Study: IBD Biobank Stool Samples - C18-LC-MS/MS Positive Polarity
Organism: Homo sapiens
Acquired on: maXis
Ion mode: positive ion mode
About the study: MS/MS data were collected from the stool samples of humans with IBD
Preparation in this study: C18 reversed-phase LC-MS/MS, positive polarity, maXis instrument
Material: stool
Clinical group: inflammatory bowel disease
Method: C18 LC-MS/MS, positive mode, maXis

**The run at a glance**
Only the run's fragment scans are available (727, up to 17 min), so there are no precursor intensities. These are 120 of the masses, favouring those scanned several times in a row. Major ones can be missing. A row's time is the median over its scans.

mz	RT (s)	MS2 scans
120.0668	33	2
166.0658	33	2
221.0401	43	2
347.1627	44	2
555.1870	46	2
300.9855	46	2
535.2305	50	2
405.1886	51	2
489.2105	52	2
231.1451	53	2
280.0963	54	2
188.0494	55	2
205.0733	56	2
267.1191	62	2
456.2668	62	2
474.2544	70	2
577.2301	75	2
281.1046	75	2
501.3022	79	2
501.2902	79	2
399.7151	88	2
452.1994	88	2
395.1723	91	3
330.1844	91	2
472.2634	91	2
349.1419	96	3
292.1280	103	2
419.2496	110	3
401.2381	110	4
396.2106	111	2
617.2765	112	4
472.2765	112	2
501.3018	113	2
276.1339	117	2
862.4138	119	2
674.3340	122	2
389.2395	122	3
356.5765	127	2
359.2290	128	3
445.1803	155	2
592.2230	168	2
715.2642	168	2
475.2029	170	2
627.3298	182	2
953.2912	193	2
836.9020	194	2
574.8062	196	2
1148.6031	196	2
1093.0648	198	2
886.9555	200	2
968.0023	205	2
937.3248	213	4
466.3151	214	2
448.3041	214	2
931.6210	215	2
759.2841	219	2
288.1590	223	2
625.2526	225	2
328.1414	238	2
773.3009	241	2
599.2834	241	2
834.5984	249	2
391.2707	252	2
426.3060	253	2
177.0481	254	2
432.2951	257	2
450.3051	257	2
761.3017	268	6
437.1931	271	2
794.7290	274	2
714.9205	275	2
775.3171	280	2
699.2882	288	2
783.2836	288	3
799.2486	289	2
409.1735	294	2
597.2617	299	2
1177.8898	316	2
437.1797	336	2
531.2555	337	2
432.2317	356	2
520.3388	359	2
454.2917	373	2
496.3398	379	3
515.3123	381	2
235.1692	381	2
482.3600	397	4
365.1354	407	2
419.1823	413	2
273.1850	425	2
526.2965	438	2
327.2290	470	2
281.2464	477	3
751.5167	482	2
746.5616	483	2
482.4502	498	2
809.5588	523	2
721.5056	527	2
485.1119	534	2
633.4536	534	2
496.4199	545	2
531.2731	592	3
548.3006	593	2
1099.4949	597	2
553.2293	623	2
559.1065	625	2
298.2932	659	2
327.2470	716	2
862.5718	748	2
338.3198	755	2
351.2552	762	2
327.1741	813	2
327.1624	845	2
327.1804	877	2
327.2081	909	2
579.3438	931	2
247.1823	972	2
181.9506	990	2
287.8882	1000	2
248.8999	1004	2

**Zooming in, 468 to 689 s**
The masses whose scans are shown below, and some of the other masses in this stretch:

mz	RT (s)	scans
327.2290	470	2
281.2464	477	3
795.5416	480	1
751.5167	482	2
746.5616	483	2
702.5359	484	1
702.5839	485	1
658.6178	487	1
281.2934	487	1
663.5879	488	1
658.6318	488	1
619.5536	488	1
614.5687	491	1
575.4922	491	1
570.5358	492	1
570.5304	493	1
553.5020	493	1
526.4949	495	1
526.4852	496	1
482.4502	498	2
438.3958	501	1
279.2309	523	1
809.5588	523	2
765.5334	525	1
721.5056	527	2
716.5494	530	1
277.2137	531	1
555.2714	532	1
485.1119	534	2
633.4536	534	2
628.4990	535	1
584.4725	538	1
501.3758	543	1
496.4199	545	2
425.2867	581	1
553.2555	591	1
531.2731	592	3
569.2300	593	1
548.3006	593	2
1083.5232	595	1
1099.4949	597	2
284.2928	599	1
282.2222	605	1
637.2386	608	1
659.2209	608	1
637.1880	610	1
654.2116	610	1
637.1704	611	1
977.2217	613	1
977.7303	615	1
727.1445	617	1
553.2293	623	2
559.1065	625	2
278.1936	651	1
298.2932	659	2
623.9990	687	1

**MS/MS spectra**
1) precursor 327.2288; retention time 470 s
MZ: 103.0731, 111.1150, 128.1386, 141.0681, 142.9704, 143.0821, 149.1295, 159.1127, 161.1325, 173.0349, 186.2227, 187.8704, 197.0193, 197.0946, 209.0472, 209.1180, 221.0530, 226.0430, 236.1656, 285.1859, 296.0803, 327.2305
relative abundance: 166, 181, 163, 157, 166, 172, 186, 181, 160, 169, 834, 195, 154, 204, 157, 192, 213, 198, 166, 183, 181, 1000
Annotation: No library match. No confident formula. Neutral losses: C3H9NO2 to 236.1656. Low-mass fragments fit 161.1325 C12H17+.

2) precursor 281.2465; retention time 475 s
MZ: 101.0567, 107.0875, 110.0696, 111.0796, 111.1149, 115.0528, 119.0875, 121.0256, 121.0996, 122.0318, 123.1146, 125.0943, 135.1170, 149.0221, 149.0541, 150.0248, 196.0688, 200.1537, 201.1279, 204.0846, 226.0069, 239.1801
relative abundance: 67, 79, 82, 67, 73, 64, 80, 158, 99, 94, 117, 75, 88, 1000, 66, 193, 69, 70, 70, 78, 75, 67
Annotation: Best ion formula, uncertain: C18H33O2+. Much of the strong signal is not assigned to this ion.

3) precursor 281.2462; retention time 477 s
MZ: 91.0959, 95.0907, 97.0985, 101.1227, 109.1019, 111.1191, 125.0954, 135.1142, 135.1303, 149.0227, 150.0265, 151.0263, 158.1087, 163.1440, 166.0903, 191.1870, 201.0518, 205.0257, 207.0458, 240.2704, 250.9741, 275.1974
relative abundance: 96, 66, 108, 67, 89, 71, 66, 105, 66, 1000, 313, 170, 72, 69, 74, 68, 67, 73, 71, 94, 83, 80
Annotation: Best ion formula, uncertain: C18H33O2+. A better scan would help confirm this. Much of the strong signal is not assigned to this ion.

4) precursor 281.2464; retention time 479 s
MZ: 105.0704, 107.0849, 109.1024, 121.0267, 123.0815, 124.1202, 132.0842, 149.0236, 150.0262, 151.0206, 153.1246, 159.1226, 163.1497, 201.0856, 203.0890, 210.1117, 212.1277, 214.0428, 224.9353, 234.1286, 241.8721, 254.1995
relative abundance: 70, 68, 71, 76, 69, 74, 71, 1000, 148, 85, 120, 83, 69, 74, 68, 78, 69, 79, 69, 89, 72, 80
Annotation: Best ion formula, uncertain: C18H33O2+. A better scan would help confirm this. Much of the strong signal is not assigned to this ion.

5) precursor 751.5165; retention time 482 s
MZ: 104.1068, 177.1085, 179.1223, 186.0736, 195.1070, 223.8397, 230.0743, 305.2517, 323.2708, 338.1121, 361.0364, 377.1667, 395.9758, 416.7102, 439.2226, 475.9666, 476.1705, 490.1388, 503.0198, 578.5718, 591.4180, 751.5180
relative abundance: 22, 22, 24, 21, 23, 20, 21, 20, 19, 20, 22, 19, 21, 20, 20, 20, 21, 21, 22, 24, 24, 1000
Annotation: Best ion formula, uncertain: C37H76NaO13+. Another ion of the same compound would help confirm this.

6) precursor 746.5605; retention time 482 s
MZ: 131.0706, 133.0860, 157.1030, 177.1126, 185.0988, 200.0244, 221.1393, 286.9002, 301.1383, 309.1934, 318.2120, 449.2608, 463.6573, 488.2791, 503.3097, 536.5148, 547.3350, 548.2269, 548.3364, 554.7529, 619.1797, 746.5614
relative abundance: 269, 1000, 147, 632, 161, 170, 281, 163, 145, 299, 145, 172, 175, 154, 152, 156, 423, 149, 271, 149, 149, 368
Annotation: Best ion formula, uncertain: C37H80NO13+.

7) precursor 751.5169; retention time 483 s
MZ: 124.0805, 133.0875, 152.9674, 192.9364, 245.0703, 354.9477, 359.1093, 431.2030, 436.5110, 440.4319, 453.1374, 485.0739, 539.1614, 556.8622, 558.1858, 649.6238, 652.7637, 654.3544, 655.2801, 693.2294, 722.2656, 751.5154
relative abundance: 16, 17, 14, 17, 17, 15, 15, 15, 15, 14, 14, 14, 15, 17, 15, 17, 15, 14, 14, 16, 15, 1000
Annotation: Best ion formula, uncertain: C37H76NaO13+. Another ion of the same compound would help confirm this.

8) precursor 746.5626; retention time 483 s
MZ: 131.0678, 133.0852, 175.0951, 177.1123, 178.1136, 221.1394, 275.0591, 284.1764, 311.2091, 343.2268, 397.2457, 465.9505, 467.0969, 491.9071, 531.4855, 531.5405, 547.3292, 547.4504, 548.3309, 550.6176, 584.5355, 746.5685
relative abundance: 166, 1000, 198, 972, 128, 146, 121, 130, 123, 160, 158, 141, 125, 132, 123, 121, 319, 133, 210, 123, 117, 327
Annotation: C37H80NO13+; most likely C37H76O13 as [M+NH4]+. No structure assigned.
Possible structures for C37H76O13 [M+NH4]+ (probability): CCCCCCCCCCCCCOCCOCCOCCOCCOCCOCCOCCOCCOCCOCCOCCOCCO 0.23 | CC(C)CCCCCCCCCCOCCOCCOCCOCCOCCOCCOCCOCCOCCOCCOCCOCCO 0.08 | none of these 0.69
Peaks: m/z 133.0852 C6H13O3+ | m/z 175.0951 C8H15O4+ | m/z 177.1123 C8H17O4+ | m/z 221.1394 C13H19NO2+• | m/z 275.0591 C7H15O11+ | m/z 284.1764 C19H24O2+• | m/z 311.2091 C17H29NO4+• | m/z 343.2268 C22H31O3+ | m/z 397.2457 C21H35NO6+• | m/z 547.3292 C24H51O13+ | m/z 746.5685 C37H80NO13+ precursor

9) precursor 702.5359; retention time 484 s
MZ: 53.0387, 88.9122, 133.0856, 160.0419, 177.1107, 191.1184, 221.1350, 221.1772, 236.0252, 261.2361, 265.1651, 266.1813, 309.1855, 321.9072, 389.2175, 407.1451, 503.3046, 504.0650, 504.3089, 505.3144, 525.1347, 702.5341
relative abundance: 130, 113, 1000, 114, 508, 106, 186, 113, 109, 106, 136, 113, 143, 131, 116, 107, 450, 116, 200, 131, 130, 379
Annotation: Best ion formula, uncertain: C35H76NO12+.
Possible structures for C35H72O12 [M+NH4]+ (probability): CCCCCCCCCCCCCOCCOCCOCCOCCOCCOCCOCCOCCOCCOCCOCCO 0.15 | CC(C)CCCCCCCCCCOCCOCCOCCOCCOCCOCCOCCOCCOCCOCCOCCO 0.07 | none of these 0.78
Peaks: m/z 53.0387 C4H5+ | m/z 133.0856 C6H13O3+ | m/z 177.1107 C8H17O4+ | m/z 221.1772 C14H23NO+• | m/z 265.1651 C12H25O6+ | m/z 309.1855 C21H25O2+ | m/z 503.3046 C22H47O12+ | m/z 702.5341 C35H76NO12+ precursor

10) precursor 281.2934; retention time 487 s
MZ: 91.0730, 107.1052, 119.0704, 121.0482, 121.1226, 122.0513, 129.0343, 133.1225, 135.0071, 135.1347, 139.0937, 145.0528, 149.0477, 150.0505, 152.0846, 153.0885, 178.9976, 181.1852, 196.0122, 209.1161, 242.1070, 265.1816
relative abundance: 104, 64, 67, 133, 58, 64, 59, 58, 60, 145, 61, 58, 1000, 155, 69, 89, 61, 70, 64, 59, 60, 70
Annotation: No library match. No confident formula.

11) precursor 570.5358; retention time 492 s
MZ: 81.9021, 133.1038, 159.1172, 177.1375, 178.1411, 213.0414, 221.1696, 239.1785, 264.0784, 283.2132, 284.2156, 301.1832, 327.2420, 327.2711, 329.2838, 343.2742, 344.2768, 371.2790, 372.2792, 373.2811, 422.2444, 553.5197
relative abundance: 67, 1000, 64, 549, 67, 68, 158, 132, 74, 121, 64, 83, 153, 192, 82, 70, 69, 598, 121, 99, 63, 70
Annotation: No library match. No confident formula. Low-mass fragments fit 159.1172 C12H15+.

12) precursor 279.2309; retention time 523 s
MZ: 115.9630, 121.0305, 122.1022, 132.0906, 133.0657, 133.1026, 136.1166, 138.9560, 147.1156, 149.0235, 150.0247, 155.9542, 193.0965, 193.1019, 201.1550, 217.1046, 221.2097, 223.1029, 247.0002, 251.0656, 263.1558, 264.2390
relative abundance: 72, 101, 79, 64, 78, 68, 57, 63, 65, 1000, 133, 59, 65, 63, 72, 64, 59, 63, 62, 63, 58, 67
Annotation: Best ion formula, uncertain: C18H31O2+. Much of the strong signal is not assigned to this ion.

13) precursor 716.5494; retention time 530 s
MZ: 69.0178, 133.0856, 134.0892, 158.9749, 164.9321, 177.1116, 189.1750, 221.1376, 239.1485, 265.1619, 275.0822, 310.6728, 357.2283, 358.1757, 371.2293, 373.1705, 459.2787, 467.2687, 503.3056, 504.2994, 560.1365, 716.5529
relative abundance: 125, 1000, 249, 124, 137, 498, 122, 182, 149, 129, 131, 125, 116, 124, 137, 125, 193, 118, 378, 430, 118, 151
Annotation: Best ion formula, uncertain: C36H78NO12+.
Peaks: m/z 133.0856 C6H13O3+ | m/z 177.1116 C8H17O4+ | m/z 221.1376 C10H21O5+ | m/z 239.1485 C10H23O6+ | m/z 265.1619 C12H25O6+ | m/z 371.2293 C19H33NO6+• | m/z 373.1705 C14H29O11+ | m/z 459.2787 C20H43O11+ | m/z 503.3056 C22H47O12+ | m/z 504.2994 C21H46NO12+ | m/z 716.5529 C36H78NO12+ precursor

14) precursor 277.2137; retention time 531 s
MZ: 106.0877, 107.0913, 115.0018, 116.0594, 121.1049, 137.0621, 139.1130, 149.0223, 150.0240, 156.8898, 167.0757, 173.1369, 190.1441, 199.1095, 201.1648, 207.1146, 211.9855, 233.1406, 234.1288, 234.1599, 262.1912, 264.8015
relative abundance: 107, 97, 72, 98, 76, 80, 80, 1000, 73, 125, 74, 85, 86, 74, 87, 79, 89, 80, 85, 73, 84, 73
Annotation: Best ion formula, uncertain: C18H29O2+. This spectrum alone may not be enough to confirm it. Much of the strong signal is not assigned to this ion.

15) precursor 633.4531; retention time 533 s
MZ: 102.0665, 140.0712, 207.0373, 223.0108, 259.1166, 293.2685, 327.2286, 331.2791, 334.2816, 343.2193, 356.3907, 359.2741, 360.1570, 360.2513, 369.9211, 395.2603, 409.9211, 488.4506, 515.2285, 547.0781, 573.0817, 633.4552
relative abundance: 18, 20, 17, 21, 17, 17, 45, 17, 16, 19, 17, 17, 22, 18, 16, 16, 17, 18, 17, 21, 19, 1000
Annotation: Best ion formula, uncertain: C32H66NaO10+. Another ion of the same compound would help confirm this.

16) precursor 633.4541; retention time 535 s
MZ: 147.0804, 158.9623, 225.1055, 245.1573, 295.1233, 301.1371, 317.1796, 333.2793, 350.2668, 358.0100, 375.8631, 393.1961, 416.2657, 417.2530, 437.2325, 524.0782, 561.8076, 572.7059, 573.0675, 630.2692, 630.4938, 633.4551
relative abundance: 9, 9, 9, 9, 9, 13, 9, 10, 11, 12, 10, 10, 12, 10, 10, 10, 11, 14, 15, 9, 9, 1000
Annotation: Best ion formula, uncertain: C32H66NaO10+. Another ion of the same compound would help confirm this.

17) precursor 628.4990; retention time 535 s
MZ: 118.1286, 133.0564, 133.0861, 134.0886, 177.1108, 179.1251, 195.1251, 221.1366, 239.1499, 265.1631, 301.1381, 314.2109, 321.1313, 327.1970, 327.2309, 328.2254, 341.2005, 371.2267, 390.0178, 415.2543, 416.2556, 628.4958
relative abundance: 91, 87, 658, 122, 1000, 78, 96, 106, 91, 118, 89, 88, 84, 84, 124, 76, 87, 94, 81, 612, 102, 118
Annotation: C32H70NO10+; most likely C32H66O10 as [M+NH4]+. No structure assigned. Likely class: Organooxygen compounds.
Possible structures for C32H66O10 [M+NH4]+ (probability): CCCCCCCCCCCCCCOCCOCCOCCOCCOCCOCCOCCOCCOCCO 0.44 | CC(C)(C)OCCCCCCCCCCCCOCCOCCOCCOCCOCCOCCOCCOCCO 0.05 | none of these 0.51
Peaks: m/z 133.0861 C6H13O3+ | m/z 177.1108 C8H17O4+ | m/z 221.1366 C10H21O5+ | m/z 265.1631 C12H25O6+ | m/z 314.2109 C20H28NO2+ | m/z 327.2309 C22H31O2+ | m/z 328.2254 C21H30NO2+ | m/z 371.2267 C16H35O9+ | m/z 415.2543 C18H39O10+ | m/z 628.4958 C32H70NO10+ precursor

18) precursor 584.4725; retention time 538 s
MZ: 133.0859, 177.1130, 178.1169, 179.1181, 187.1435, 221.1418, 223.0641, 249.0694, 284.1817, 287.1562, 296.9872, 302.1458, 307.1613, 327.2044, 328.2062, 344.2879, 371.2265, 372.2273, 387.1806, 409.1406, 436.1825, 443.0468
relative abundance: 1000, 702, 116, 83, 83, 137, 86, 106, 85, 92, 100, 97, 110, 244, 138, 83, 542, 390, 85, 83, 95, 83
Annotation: Best ion formula, uncertain: C30H66NO9+.
Peaks: m/z 133.0859 C6H13O3+ | m/z 177.1130 C11H15NO+• | m/z 221.1418 C13H19NO2+• | m/z 302.1458 C10H24NO9+ | m/z 371.2265 C16H35O9+

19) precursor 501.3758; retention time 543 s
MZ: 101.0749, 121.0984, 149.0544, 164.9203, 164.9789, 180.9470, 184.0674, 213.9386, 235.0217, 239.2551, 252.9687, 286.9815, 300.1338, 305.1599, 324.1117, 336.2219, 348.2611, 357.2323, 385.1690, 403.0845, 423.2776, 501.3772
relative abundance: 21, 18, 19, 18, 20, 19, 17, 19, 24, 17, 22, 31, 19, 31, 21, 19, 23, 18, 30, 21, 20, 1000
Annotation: Best ion formula, uncertain: C26H54NaO7+. Another ion of the same compound would help confirm this.

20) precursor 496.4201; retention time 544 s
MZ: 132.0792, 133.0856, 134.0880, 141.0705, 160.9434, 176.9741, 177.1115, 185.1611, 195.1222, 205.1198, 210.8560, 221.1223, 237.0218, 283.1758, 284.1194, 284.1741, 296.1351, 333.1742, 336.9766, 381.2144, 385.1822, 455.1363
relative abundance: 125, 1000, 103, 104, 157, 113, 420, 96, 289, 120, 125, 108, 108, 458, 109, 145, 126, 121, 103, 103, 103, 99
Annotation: Best ion formula, uncertain: C26H58NO7+.
Possible structures for C26H54O7 [M+NH4]+ (probability): 3,6,9,12,15,18-Hexaoxadotriacontan-1-ol, CCCCCCCCCCCCCCOCCOCCOCCOCCOCCOCCO 0.39 | none of these 0.61
Peaks: m/z 141.0705 C11H9+ | m/z 195.1222 C8H19O5+ | m/z 283.1758 C12H27O7+

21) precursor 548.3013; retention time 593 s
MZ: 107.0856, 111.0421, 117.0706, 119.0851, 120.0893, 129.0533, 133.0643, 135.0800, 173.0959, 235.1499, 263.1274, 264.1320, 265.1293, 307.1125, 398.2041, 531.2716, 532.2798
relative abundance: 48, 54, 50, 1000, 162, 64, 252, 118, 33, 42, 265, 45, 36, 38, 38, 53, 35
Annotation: Formula only (level 4): ion C22H42N7O9+; adduct uncertain.
Peaks: m/z 107.0856 C8H11+ | m/z 117.0706 C9H9+ | m/z 119.0851 C9H11+ | m/z 129.0533 C6H9O3+ | m/z 133.0643 C9H9O+ | m/z 135.0800 C9H11O+ | m/z 235.1499 C7H19N6O3+ | m/z 531.2716 C22H39N6O9+ (loss of NH3)

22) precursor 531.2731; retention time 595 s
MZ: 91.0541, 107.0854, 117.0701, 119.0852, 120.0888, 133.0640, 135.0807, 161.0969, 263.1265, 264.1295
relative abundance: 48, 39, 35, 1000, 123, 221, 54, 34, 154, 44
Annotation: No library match. No confident formula. Low-mass fragments fit 135.0807 C9H11O+, 119.0852 C9H11+.

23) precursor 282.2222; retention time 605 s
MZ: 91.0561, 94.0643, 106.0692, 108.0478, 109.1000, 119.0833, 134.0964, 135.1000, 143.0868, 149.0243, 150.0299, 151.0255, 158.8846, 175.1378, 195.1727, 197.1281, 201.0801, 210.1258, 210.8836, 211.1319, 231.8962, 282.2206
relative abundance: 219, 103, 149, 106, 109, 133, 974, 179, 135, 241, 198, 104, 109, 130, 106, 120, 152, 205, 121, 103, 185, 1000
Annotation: Best ion formula, uncertain: C20H28N+.

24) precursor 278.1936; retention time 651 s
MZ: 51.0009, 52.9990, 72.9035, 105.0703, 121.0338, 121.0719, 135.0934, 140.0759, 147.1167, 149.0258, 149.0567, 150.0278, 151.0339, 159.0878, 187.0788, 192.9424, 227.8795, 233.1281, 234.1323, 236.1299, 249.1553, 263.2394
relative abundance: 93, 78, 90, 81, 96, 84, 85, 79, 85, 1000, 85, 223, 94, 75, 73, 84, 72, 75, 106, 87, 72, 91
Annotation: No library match. No confident formula. Low-mass fragments fit 147.1167 C11H15+, 105.0703 C8H9+.

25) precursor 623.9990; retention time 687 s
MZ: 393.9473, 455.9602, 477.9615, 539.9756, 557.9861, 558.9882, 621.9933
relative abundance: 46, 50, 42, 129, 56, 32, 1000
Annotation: Reads as inorganic or metal-containing ion.

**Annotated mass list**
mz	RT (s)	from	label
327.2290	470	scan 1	unknown
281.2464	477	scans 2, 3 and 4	tentatively C18H33O2+ (the spectrum may be mixed)
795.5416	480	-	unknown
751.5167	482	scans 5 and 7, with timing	probably [M+Na]+ of the molecule that gives 746.5616 (C37H76O13)
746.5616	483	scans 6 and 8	probably C37H76O13 [M+NH4]+
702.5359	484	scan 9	tentatively C35H76NO12+
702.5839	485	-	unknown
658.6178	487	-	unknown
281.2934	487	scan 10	unknown
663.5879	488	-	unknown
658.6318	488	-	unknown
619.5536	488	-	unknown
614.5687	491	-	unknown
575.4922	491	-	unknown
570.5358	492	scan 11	unknown
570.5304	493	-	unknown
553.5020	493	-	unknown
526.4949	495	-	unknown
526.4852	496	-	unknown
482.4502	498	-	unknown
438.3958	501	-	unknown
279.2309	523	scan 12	tentatively C18H31O2+ (the spectrum may be mixed)
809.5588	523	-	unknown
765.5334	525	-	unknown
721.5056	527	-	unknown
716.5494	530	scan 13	tentatively C36H78NO12+
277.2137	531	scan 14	tentatively C18H29O2+ (the spectrum may be mixed)
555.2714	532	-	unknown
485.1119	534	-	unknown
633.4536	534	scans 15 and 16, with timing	probably [M+Na]+ of the molecule that gives 628.4990 (C32H66O10)
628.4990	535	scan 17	probably C32H66O10 [M+NH4]+
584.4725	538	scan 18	tentatively C30H66NO9+
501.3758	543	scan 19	tentatively C26H54NaO7+
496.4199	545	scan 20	tentatively C26H58NO7+
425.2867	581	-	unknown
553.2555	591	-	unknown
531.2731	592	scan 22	unknown
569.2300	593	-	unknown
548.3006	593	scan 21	C22H42N7O9+
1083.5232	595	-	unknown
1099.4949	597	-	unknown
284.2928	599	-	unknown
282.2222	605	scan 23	tentatively C20H28N+
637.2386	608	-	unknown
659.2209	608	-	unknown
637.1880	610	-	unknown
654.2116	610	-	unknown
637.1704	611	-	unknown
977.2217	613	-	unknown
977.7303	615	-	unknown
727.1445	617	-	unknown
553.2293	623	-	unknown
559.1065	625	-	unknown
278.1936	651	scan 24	unknown
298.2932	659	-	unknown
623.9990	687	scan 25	probably an inorganic or metal-containing ion

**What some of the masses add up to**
- At 483 s, 2 masses probably come from one molecule, C37H76O13: 746.5616 [M+NH4]+ and 751.5167 [M+Na]+.
- At 535 s, 2 masses probably come from one molecule, C32H66O10: 628.4990 [M+NH4]+ and 633.4536 [M+Na]+.